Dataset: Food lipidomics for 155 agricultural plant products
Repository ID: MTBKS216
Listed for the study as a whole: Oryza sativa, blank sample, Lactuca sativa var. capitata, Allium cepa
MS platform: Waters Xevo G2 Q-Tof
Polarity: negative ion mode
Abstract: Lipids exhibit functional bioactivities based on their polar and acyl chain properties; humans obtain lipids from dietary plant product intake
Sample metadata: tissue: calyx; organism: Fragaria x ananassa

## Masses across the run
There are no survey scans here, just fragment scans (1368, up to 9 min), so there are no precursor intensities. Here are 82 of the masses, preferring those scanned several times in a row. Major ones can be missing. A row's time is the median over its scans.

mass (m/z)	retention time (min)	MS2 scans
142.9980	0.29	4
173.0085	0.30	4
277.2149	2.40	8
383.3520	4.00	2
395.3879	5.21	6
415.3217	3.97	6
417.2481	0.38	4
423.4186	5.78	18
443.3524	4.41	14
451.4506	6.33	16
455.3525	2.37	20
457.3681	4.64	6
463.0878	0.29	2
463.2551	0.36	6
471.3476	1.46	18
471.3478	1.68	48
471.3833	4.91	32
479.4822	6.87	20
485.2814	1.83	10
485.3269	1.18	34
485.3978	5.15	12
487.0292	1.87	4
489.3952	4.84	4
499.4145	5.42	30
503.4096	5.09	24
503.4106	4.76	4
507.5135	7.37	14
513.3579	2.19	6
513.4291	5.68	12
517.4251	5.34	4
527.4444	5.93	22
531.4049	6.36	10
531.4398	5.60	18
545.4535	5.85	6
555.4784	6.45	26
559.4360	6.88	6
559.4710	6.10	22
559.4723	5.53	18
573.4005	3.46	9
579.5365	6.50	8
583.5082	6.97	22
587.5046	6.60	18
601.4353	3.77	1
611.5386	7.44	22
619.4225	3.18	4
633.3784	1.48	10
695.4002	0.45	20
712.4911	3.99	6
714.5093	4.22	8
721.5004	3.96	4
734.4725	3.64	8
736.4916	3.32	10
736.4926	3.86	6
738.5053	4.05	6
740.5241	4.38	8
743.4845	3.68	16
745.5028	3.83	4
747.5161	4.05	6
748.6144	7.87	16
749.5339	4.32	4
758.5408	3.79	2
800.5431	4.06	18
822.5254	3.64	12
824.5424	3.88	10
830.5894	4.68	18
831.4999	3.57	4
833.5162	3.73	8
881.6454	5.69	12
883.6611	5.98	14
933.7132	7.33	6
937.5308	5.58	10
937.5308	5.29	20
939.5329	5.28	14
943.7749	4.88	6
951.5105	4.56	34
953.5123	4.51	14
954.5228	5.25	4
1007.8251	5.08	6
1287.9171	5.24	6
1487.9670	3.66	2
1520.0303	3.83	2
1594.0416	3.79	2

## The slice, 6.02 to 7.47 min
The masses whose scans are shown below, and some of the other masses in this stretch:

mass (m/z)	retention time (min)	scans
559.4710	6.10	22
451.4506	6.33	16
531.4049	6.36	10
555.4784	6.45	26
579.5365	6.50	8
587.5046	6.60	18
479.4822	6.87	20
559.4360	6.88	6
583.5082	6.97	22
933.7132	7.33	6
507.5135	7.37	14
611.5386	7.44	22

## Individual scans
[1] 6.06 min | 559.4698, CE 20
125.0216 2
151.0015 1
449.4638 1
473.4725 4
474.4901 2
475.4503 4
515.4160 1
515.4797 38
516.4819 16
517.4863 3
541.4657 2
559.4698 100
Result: Ion C36H63O4-, likely [M-H]- of C36H64O4; structure open. Estimated probability 0.99. Class: Organooxygen compounds.
Peak assignments:
  473.4725: C33H61O- (loss of C3H2O3)
  475.4503: C32H59O2- (loss of C4H4O2)
  515.4797: C35H63O2- (loss of CO2)
  541.4657: C36H61O3- (loss of H2O)
  559.4698: C36H63O4- precursor

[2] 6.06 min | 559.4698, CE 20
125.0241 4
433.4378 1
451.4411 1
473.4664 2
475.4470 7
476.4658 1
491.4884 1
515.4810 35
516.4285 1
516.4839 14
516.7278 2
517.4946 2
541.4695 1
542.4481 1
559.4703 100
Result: Ion C36H63O4-, likely [M-H]- of C36H64O4; structure open. Estimated probability 0.98. Class: Organooxygen compounds.
Peak assignments:
  125.0241: C6H5O3-
  475.4470: C32H59O2- (loss of C4H4O2)
  515.4810: C35H63O2- (loss of CO2)
  559.4703: C36H63O4- precursor

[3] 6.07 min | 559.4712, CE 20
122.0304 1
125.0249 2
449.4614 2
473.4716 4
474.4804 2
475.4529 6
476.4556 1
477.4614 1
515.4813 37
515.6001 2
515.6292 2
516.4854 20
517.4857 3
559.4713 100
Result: Ion C36H63O4-, likely [M-H]- of C36H64O4; structure open. Estimated probability 0.99. Class: Organooxygen compounds.
Peak assignments:
  125.0249: C6H5O3-
  473.4716: C33H61O- (loss of C3H2O3)
  475.4529: C32H59O2- (loss of C4H4O2)
  515.4813: C35H63O2- (loss of CO2)
  559.4713: C36H63O4- precursor

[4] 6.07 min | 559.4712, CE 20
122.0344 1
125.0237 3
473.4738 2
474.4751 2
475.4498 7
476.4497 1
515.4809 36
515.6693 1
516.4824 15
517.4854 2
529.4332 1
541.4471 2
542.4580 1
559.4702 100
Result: Ion C36H63O4-, likely [M-H]- of C36H64O4; structure open. Estimated probability 0.99. Class: Organooxygen compounds.
Peak assignments:
  125.0237: C6H5O3-
  473.4738: C33H61O- (loss of C3H2O3)
  475.4498: C32H59O2- (loss of C4H4O2)
  515.4809: C35H63O2- (loss of CO2)
  559.4702: C36H63O4- precursor

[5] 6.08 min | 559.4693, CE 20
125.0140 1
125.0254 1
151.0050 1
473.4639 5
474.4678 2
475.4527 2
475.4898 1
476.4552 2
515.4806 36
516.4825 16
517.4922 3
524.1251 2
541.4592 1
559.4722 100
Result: Ion C36H63O4-, likely [M-H]- of C36H64O4; structure open. Estimated probability 0.96. Class: Organooxygen compounds.
Peak assignments:
  475.4527: C32H59O2- (loss of C4H4O2)
  515.4806: C35H63O2- (loss of CO2)
  559.4722: C36H63O4- precursor

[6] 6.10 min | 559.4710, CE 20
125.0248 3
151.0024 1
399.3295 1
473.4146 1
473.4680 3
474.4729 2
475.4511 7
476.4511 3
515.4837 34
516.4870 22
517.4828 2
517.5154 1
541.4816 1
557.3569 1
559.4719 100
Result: Ion C36H63O4-, likely [M-H]- of C36H64O4; structure open. Estimated probability 0.99. Class: Organooxygen compounds.
Peak assignments:
  125.0248: C6H5O3-
  473.4680: C33H61O- (loss of C3H2O3)
  475.4511: C32H59O2- (loss of C4H4O2)
  515.4837: C35H63O2- (loss of CO2)
  559.4719: C36H63O4- precursor

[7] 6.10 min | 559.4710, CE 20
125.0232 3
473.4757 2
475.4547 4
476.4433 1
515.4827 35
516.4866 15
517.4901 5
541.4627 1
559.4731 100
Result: Ion C36H63O4-, likely [M-H]- of C36H64O4; structure open. Estimated probability 0.99. Class: Organooxygen compounds.
Peak assignments:
  125.0232: C6H5O3-
  473.4757: C33H61O- (loss of C3H2O3)
  475.4547: C32H59O2- (loss of C4H4O2)
  515.4827: C35H63O2- (loss of CO2)
  559.4731: C36H63O4- precursor

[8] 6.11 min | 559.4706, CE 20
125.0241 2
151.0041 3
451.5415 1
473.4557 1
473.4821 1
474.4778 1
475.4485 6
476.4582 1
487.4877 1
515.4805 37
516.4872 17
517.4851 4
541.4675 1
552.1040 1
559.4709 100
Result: Ion C36H63O4-, likely [M-H]- of C36H64O4; structure open. Estimated probability 0.98. Class: Organooxygen compounds.
Peak assignments:
  125.0241: C6H5O3-
  475.4485: C32H59O2- (loss of C4H4O2)
  515.4805: C35H63O2- (loss of CO2)
  559.4709: C36H63O4- precursor

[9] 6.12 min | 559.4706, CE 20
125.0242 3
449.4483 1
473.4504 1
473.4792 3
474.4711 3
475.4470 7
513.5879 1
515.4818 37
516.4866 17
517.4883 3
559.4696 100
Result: Ion C36H63O4-, likely [M-H]- of C36H64O4; structure open. Estimated probability 0.99. Class: Organooxygen compounds.
Peak assignments:
  125.0242: C6H5O3-
  475.4470: C32H59O2- (loss of C4H4O2)
  515.4818: C35H63O2- (loss of CO2)
  559.4696: C36H63O4- precursor

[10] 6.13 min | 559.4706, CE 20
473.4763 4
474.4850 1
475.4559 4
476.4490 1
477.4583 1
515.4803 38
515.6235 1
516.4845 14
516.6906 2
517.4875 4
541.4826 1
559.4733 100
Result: Ion C36H63O4-, likely [M-H]- of C36H64O4; structure open. Estimated probability 0.99. Class: Organooxygen compounds.
Peak assignments:
  473.4763: C33H61O- (loss of C3H2O3)
  515.4803: C35H63O2- (loss of CO2)
  559.4733: C36H63O4- precursor

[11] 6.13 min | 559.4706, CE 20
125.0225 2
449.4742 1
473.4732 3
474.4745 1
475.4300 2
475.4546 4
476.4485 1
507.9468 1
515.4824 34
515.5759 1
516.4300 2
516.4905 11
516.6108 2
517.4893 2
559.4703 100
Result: Ion C36H63O4-, likely [M-H]- of C36H64O4; structure open. Estimated probability 0.98. Class: Organooxygen compounds.
Peak assignments:
  473.4732: C33H61O- (loss of C3H2O3)
  475.4300: C35H55-
  475.4546: C32H59O2- (loss of C4H4O2)
  515.4824: C35H63O2- (loss of CO2)
  559.4703: C36H63O4- precursor

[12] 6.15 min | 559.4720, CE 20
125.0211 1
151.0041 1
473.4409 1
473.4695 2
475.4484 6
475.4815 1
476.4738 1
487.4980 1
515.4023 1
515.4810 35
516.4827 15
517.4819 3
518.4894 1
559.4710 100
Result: Ion C36H63O4-, likely [M-H]- of C36H64O4; structure open. Estimated probability 0.97.
Peak assignments:
  473.4695: C33H61O- (loss of C3H2O3)
  475.4484: C32H59O2- (loss of C4H4O2)
  515.4810: C35H63O2- (loss of CO2)
  559.4710: C36H63O4- precursor
Chance of each structure for C36H64O4 [M-H]-:
  0.15 CCCCCCCCCCCCCCCCCCCCCCCCCCCCCC(=O)c1c(O)cc(O)cc1O (in silico)
  0.85 something else

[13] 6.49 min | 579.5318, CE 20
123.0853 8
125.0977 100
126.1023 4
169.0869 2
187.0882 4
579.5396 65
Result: Tentative composition C37H71O4-. Estimated probability 0.53.
Peak assignments:
  125.0977: C8H13O-
  579.5396: C37H71O4- precursor

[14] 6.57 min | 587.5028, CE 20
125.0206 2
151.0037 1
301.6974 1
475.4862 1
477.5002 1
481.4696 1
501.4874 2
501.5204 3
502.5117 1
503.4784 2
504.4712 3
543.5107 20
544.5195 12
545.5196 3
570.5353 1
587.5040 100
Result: Ion C38H67O4-, likely [M-H]- of C38H68O4; structure open. Estimated probability 0.95. Class: Organooxygen compounds.
Peak assignments:
  503.4784: C34H63O2- (loss of C4H4O2)
  543.5107: C37H67O2- (loss of CO2)
  587.5040: C38H67O4- precursor
Chance of each structure for C38H68O4 [M-H]-:
  0.11 CCCCCCCCCCCCCCCCCCCCCCCCCCCCCCCC(=O)c1c(O)cc(O)cc1O (in silico)
  0.89 something else

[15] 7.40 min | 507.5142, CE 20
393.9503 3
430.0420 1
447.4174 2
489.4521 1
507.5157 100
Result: Tentative composition C34H67O2-. A better scan would help confirm this.

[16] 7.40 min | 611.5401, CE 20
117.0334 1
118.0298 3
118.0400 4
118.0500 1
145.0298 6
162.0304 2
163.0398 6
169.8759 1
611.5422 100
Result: [M-H]- of C41H72O3; a weak lead is Randilongin, CCCCCCCCCCCCCCCCCCCCCCCCCCCCCCCCOC(=O)C=Cc1ccc(O)cc1 or something close to it. Estimated probability 0.62. Class: Cinnamic acids and derivatives. A better scan would help confirm this.
Peak assignments:
  117.0334: C8H5O-
  145.0298: C9H5O2-
  163.0398: C9H7O3-
  611.5422: C41H71O3- precursor

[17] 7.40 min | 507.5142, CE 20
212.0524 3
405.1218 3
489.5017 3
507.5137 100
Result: Ion C34H67O2-, likely [M-H]- of C34H68O2; structure open.

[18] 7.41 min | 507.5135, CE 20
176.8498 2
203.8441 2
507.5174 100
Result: Tentative composition C34H67O2-. A better scan would help confirm this.

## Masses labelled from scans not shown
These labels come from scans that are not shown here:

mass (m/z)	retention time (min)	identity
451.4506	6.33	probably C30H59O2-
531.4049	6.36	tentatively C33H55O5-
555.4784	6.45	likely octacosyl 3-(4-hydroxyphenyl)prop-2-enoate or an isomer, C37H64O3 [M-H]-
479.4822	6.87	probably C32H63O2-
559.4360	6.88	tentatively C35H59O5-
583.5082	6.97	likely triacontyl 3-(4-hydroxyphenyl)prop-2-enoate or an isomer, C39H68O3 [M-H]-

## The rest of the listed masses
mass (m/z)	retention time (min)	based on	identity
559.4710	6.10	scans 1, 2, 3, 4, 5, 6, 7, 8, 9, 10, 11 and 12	probably C36H64O4 [M-H]-
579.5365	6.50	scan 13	tentatively C37H71O4-
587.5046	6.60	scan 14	probably C38H68O4 [M-H]-
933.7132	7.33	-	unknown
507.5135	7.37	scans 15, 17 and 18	probably C34H68O2 [M-H]-
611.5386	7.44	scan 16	tentatively Randilongin or an isomer, C41H72O3 [M-H]-